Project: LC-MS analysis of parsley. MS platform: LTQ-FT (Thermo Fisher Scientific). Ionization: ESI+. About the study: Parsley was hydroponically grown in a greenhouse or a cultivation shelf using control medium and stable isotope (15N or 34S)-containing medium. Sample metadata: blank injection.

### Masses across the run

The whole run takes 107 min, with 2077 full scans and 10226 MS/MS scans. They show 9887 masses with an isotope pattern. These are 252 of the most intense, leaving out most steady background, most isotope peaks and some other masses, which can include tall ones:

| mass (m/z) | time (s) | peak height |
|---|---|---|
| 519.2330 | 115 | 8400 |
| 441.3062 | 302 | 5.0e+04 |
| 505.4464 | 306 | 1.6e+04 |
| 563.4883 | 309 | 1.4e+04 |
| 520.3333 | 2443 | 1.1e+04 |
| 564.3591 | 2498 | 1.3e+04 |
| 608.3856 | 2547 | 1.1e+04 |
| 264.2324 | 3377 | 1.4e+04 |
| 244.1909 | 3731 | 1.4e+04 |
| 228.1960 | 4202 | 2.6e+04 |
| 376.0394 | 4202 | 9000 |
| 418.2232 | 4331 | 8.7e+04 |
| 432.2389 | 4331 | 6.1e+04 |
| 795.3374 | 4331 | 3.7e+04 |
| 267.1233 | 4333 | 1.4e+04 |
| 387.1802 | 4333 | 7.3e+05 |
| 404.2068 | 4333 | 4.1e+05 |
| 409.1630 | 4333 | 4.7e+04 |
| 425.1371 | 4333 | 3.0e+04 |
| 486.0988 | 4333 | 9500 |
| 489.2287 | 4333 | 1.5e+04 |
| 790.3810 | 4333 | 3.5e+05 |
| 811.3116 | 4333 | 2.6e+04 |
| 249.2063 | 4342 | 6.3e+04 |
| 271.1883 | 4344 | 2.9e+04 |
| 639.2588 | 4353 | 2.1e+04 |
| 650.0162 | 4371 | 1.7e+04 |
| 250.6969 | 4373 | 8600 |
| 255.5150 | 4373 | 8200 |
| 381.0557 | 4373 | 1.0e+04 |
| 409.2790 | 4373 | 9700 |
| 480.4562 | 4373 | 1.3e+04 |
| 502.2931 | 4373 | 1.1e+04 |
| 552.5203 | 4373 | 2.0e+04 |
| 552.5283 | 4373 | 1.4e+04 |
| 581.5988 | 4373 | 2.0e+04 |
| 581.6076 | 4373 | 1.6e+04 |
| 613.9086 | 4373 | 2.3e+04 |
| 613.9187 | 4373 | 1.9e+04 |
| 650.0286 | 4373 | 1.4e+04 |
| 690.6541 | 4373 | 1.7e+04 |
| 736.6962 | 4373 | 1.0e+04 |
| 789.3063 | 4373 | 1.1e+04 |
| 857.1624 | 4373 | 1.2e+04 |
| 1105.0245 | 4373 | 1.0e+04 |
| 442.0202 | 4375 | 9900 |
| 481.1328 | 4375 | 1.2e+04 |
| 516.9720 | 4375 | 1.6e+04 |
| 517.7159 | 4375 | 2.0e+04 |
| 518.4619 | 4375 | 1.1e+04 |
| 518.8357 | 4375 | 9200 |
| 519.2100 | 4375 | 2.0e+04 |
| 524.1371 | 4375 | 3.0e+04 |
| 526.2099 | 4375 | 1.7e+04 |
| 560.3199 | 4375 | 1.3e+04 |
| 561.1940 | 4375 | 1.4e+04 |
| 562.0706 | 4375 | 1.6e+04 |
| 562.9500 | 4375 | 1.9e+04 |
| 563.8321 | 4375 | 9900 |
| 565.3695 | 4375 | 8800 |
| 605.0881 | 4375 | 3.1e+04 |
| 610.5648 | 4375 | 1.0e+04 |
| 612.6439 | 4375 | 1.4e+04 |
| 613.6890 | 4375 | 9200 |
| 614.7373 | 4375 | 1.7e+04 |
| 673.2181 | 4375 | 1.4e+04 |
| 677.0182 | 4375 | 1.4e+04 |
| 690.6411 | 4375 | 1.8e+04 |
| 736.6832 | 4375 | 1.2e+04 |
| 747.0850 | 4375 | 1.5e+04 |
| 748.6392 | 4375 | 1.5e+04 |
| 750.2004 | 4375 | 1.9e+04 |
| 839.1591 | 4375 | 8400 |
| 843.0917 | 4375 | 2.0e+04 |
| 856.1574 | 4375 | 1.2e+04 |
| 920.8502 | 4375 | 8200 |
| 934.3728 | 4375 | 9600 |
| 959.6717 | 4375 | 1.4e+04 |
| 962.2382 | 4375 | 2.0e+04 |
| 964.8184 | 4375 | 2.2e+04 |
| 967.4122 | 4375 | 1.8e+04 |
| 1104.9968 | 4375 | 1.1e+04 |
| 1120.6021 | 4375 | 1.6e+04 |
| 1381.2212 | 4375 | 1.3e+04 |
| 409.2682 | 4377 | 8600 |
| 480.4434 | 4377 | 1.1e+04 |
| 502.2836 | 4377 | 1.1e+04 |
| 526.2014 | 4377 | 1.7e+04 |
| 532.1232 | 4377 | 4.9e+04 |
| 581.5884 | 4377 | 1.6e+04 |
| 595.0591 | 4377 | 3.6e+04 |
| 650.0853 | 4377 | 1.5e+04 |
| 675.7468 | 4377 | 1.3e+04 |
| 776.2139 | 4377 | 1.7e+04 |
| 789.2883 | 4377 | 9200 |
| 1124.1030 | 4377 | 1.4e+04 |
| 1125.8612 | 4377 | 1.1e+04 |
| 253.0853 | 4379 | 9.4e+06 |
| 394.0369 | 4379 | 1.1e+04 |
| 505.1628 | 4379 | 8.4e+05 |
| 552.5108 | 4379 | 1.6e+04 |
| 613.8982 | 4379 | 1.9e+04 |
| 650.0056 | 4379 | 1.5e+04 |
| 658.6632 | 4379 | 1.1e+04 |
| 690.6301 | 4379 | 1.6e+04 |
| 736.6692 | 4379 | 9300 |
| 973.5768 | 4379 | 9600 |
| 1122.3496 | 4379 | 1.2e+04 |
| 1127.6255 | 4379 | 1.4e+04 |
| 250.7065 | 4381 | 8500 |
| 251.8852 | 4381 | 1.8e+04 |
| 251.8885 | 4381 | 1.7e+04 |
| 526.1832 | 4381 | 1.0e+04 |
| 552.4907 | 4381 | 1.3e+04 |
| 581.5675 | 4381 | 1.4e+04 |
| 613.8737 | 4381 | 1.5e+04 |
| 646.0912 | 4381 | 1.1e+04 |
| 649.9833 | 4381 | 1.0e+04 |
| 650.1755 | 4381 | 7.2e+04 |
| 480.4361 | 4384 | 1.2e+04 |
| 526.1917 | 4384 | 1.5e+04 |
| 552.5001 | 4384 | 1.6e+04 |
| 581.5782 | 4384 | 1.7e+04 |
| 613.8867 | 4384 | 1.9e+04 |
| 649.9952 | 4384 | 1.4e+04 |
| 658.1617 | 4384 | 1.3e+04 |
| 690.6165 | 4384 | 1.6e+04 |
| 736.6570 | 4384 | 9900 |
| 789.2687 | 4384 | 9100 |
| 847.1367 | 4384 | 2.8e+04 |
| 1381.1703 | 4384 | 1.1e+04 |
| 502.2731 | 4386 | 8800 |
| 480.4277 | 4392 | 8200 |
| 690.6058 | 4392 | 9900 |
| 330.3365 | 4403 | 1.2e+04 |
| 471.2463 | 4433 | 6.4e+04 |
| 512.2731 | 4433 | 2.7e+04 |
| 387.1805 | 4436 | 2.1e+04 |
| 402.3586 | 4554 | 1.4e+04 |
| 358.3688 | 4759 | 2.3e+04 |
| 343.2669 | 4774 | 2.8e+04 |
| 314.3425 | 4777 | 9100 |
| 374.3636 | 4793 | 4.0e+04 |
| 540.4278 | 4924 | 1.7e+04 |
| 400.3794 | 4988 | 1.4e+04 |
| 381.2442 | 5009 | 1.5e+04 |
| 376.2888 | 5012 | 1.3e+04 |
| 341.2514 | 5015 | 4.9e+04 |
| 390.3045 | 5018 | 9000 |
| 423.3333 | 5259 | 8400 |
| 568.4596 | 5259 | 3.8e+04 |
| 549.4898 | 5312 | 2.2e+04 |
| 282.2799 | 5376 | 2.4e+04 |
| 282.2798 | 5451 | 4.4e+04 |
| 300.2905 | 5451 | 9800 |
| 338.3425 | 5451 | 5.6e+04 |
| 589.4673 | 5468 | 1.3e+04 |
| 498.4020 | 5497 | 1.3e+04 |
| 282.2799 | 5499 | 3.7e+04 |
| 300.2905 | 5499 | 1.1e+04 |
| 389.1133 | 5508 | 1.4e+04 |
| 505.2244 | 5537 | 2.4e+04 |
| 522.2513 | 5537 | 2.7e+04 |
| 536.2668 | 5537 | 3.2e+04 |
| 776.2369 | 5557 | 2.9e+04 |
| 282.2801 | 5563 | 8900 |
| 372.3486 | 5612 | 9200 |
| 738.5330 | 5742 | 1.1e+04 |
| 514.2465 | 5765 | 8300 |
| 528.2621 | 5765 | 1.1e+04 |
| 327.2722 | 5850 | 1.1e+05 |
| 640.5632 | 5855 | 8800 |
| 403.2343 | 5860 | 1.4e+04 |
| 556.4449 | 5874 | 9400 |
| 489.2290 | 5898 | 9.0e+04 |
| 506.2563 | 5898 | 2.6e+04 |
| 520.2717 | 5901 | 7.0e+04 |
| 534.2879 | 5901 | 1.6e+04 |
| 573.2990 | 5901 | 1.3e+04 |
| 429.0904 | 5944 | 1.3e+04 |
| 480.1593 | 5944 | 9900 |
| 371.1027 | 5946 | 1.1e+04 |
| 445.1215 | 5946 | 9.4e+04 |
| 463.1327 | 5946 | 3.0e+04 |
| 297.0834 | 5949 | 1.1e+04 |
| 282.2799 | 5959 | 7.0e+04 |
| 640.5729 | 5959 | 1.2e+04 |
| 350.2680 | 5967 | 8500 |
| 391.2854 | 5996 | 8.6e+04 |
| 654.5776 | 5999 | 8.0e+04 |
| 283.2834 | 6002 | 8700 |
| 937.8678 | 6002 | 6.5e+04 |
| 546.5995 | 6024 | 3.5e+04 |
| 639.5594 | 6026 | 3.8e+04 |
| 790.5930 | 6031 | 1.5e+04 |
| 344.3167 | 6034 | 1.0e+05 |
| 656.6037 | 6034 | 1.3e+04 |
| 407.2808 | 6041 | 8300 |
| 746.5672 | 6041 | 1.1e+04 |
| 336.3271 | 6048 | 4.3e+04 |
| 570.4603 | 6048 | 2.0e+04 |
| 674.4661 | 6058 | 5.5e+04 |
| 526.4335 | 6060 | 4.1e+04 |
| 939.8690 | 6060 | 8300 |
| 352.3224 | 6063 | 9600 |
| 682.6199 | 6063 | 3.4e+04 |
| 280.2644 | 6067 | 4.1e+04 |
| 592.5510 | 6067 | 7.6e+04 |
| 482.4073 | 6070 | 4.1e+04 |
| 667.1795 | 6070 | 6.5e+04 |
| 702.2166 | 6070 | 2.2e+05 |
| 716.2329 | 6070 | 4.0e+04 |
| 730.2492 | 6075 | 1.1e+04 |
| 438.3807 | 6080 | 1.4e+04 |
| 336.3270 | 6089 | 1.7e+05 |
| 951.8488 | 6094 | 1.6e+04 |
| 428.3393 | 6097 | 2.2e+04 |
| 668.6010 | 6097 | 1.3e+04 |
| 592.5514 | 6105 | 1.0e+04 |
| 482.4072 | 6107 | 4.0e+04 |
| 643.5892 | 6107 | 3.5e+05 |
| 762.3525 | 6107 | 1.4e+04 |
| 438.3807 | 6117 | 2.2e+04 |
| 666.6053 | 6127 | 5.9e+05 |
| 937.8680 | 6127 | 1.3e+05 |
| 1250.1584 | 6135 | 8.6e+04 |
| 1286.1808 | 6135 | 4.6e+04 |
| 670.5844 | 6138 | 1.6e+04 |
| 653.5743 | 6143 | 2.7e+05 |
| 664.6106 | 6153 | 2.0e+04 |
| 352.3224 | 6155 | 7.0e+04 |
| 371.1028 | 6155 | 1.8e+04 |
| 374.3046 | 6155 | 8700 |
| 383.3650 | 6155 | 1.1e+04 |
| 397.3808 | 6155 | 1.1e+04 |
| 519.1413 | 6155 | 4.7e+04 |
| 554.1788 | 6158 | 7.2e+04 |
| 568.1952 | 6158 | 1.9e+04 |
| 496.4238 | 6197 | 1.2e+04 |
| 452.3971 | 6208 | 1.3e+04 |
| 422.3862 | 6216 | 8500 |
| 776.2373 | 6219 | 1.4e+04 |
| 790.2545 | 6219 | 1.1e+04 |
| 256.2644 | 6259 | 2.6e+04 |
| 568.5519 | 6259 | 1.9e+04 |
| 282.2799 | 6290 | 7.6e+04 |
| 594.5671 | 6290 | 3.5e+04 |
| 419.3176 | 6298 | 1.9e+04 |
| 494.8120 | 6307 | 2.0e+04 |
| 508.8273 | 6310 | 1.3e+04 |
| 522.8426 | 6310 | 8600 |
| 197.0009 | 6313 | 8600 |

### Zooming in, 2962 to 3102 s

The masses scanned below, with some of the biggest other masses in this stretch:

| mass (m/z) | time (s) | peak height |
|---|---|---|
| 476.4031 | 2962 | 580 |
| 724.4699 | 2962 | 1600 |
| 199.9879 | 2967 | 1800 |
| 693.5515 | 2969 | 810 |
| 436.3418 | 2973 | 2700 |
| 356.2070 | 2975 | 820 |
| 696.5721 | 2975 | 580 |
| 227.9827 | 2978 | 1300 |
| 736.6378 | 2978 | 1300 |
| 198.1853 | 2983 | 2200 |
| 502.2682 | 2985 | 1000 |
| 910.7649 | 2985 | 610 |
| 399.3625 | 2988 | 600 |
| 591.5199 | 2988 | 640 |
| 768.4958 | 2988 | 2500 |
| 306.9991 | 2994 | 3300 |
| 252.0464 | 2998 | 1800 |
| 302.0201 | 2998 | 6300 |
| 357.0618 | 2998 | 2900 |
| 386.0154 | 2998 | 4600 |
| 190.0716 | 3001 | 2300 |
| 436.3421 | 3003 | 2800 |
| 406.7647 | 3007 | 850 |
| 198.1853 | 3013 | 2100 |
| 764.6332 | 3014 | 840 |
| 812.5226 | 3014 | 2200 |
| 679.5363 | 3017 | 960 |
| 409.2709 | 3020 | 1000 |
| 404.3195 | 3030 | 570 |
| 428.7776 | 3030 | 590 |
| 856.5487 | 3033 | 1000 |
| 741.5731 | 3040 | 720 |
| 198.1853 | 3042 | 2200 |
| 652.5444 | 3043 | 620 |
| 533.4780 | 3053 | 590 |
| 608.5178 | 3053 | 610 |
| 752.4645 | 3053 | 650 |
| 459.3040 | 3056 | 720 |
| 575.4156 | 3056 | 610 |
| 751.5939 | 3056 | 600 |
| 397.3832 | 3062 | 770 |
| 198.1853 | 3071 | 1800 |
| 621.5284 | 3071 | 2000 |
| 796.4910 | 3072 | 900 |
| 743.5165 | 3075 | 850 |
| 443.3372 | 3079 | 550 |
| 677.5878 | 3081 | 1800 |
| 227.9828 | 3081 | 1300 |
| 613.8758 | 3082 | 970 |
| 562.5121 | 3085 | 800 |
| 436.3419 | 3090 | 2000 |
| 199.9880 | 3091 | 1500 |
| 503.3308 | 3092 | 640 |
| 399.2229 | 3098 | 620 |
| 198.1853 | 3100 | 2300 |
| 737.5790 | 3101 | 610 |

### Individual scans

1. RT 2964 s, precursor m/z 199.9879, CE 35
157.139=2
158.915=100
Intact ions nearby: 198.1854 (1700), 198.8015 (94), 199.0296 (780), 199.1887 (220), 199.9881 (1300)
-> Likely inorganic or metal-containing ion. Estimated probability 0.65.

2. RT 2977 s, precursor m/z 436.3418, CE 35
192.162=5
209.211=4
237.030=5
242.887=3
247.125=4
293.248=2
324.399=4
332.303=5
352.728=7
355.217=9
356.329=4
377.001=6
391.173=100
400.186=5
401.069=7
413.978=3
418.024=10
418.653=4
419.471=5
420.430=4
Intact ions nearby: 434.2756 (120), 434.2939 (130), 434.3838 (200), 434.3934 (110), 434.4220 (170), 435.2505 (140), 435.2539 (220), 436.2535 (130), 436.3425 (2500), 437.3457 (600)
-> Best ion formula, uncertain: C26H46NO4+. Much of the strong signal is not assigned to this ion.

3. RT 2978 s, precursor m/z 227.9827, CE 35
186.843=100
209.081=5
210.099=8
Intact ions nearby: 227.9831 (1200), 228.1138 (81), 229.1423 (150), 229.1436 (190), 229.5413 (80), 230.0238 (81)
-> Likely inorganic or metal-containing ion. Estimated probability 0.65.

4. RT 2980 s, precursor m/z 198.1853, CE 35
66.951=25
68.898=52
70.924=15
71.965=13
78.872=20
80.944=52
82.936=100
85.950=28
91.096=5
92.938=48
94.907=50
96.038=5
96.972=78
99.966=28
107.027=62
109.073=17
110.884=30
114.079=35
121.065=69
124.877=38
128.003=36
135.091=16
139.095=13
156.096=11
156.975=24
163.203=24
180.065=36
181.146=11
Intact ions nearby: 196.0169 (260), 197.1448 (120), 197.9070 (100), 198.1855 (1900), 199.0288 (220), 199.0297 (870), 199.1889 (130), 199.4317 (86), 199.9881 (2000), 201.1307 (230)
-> Best ion formula, uncertain: C12H24NO+. Much of the strong signal is not assigned to this ion.

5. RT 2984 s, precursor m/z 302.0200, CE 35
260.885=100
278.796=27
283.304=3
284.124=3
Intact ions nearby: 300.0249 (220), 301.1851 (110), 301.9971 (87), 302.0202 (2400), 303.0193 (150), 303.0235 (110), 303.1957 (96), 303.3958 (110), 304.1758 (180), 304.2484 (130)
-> Likely inorganic or metal-containing ion. Estimated probability 0.65.

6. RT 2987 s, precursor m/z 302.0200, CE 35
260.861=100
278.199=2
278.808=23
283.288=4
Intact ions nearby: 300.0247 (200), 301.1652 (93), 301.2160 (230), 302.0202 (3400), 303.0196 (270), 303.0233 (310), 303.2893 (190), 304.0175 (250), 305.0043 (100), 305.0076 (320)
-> Likely inorganic or metal-containing ion. Estimated probability 0.65.

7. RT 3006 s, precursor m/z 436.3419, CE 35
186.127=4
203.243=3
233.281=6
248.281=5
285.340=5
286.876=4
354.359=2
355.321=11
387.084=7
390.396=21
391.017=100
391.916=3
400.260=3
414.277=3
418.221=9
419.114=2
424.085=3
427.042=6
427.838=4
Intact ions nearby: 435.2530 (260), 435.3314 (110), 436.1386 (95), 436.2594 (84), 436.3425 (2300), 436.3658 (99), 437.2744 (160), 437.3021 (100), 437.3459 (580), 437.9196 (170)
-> Best ion formula, uncertain: C26H46NO4+. Much of the strong signal is not assigned to this ion.

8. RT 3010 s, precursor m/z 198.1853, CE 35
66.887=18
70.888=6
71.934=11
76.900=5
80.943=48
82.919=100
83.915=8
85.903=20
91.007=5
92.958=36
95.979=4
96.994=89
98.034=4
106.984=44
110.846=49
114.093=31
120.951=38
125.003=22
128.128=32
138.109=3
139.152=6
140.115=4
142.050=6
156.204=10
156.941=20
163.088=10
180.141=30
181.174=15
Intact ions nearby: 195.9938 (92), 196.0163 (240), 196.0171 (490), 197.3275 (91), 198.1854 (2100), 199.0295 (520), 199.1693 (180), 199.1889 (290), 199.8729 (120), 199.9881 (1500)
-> Best ion formula, uncertain: C12H24NO+. Much of the strong signal is not assigned to this ion.

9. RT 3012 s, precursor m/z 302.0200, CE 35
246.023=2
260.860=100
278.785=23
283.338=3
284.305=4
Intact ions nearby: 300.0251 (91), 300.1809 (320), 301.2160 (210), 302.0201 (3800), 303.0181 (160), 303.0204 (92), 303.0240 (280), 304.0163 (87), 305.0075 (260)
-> Likely inorganic or metal-containing ion. Estimated probability 0.65.

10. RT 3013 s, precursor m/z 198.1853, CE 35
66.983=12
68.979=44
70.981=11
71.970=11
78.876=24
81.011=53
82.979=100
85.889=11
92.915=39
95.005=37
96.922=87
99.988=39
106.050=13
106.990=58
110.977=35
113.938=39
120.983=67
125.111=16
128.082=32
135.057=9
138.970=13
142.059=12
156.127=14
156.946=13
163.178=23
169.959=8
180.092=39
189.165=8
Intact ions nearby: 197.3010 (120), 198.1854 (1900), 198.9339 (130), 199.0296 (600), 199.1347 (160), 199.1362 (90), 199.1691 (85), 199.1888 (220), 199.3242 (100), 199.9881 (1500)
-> Best ion formula, uncertain: C12H24NO+. Much of the strong signal is not assigned to this ion.

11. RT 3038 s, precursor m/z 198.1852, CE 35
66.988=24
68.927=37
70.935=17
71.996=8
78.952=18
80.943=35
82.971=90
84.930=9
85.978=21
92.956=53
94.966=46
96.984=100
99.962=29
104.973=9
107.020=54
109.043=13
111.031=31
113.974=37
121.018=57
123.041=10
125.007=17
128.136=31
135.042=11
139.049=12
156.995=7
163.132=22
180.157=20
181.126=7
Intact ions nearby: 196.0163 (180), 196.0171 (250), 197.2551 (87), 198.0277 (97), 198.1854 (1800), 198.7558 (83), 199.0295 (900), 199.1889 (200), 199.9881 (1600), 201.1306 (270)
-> Best ion formula, uncertain: C12H24NO+. Much of the strong signal is not assigned to this ion.

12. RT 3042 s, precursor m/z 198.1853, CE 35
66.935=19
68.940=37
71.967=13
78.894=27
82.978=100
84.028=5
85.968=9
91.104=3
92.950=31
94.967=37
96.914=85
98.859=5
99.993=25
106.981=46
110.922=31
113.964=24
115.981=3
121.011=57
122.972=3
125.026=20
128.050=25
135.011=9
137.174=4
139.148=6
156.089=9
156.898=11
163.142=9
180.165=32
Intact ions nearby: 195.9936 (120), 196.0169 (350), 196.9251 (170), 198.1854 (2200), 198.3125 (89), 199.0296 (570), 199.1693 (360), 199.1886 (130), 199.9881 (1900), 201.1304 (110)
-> Best ion formula, uncertain: C12H24NO+. Much of the strong signal is not assigned to this ion.

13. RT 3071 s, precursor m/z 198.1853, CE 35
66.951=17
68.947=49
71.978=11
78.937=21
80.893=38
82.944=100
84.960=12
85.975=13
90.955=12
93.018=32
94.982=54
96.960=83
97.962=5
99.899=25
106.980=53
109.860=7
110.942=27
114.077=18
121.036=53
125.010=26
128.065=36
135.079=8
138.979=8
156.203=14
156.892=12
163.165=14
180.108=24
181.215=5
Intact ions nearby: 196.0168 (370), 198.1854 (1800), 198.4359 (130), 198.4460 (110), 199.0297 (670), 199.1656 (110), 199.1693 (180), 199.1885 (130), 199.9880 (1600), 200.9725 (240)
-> Best ion formula, uncertain: C12H24NO+. Much of the strong signal is not assigned to this ion.

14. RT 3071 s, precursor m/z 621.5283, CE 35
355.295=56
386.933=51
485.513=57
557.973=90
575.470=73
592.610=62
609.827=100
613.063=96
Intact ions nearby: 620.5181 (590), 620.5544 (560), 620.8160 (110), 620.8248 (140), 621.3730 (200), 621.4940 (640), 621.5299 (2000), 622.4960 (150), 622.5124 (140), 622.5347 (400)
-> Likely inorganic or metal-containing ion. Estimated probability 0.65.

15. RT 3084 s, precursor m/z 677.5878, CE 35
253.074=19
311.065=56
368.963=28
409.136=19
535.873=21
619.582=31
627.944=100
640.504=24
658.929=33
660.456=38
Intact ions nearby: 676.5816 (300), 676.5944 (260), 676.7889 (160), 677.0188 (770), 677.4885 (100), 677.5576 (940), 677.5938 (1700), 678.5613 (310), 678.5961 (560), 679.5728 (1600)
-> Likely inorganic or metal-containing ion. Estimated probability 0.65. The spectrum may be mixed.

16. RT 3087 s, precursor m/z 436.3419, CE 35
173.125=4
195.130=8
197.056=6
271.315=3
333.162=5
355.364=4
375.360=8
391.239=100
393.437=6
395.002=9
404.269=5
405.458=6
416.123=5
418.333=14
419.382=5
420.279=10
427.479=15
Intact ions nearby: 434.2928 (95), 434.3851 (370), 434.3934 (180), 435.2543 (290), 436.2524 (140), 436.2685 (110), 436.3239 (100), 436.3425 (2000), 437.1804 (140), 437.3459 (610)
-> Best ion formula, uncertain: C26H46NO4+. A better scan would help confirm this. Much of the strong signal is not assigned to this ion.

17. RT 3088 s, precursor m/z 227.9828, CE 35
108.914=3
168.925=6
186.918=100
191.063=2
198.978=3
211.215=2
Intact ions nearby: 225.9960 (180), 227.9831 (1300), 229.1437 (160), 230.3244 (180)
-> Likely inorganic or metal-containing ion. Estimated probability 0.65.

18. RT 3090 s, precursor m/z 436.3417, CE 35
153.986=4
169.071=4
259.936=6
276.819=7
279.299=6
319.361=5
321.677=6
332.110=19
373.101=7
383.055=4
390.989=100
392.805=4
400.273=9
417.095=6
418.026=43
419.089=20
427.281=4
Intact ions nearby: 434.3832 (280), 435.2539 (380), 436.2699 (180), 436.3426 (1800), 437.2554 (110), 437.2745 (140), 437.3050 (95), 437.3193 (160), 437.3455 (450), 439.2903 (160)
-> Best ion formula, uncertain: C26H46NO4+. Much of the strong signal is not assigned to this ion.

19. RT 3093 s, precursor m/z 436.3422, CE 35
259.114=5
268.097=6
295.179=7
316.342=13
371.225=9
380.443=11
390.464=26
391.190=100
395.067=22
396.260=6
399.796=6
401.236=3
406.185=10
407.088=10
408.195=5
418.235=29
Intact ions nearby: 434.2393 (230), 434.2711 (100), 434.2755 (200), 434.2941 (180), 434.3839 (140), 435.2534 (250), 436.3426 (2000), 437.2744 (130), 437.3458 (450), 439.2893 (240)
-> Best ion formula, uncertain: C26H46NO4+. A better scan would help confirm this. Much of the strong signal is not assigned to this ion.

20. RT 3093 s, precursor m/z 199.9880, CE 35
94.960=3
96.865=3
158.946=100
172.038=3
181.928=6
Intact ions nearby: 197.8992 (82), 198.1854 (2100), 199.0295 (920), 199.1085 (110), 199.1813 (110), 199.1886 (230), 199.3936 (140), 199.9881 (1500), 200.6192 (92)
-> Likely inorganic or metal-containing ion. Estimated probability 0.65.

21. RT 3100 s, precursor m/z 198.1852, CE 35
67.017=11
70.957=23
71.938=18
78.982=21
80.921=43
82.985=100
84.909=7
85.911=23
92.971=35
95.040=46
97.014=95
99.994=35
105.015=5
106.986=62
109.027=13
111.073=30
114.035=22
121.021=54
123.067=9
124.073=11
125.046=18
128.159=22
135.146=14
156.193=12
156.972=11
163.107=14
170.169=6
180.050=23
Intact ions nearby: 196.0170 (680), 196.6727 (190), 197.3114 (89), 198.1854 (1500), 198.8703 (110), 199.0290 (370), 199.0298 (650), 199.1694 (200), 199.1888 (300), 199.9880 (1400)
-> Best ion formula, uncertain: C12H24NO+. Much of the strong signal is not assigned to this ion.

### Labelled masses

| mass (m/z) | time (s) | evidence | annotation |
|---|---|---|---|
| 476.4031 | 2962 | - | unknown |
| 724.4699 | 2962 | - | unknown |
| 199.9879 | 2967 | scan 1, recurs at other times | probably an inorganic or metal-containing ion (perhaps background, or a peak's tail) |
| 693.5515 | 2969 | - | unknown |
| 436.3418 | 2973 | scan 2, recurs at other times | tentatively C26H46NO4+ (the spectrum may be mixed) (perhaps background, or a peak's tail) |
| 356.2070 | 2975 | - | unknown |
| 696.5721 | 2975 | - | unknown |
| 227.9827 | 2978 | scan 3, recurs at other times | probably an inorganic or metal-containing ion (perhaps background, or a peak's tail) |
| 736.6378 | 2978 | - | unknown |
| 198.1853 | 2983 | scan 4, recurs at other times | tentatively C12H24NO+ (the spectrum may be mixed) (perhaps background, or a peak's tail) |
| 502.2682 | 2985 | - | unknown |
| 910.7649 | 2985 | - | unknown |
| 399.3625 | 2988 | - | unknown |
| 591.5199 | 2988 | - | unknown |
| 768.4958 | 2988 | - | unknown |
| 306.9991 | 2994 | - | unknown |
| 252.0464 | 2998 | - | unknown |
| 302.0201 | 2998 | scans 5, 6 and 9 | probably an inorganic or metal-containing ion |
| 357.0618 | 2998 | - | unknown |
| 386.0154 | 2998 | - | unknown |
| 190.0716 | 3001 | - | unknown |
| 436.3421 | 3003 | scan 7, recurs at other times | tentatively C26H46NO4+ (the spectrum may be mixed) (perhaps background, or a peak's tail) |
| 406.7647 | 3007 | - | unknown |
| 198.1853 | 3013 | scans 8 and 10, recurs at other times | tentatively C12H24NO+ (the spectrum may be mixed) (perhaps background, or a peak's tail) |
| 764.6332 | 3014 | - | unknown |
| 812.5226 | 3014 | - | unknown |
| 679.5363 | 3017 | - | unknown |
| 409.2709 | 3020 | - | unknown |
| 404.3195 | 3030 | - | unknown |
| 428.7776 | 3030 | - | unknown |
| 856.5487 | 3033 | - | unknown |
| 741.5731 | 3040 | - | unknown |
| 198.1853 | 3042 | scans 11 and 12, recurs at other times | tentatively C12H24NO+ (the spectrum may be mixed) (perhaps background, or a peak's tail) |
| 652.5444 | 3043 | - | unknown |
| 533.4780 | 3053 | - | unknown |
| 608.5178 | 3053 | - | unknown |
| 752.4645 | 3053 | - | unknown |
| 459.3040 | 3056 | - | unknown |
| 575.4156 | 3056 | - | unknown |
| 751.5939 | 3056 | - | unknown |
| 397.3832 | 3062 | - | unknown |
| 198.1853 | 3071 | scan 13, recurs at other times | tentatively C12H24NO+ (the spectrum may be mixed) (perhaps background, or a peak's tail) |
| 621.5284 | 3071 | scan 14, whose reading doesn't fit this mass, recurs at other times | unknown (perhaps background, or a peak's tail) |
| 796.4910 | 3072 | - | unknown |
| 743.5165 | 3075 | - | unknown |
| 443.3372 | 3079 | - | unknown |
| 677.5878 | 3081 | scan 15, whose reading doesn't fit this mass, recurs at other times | unknown (perhaps background, or a peak's tail) |
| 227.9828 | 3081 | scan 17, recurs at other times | probably an inorganic or metal-containing ion (perhaps background, or a peak's tail) |
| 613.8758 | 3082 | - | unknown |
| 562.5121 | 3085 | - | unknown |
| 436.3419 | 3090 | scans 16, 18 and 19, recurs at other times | tentatively C26H46NO4+ (the spectrum may be mixed) (perhaps background, or a peak's tail) |
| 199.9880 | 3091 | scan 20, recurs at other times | probably an inorganic or metal-containing ion (perhaps background, or a peak's tail) |
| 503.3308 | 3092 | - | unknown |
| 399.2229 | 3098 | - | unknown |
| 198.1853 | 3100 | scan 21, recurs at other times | tentatively C12H24NO+ (the spectrum may be mixed) (perhaps background, or a peak's tail) |
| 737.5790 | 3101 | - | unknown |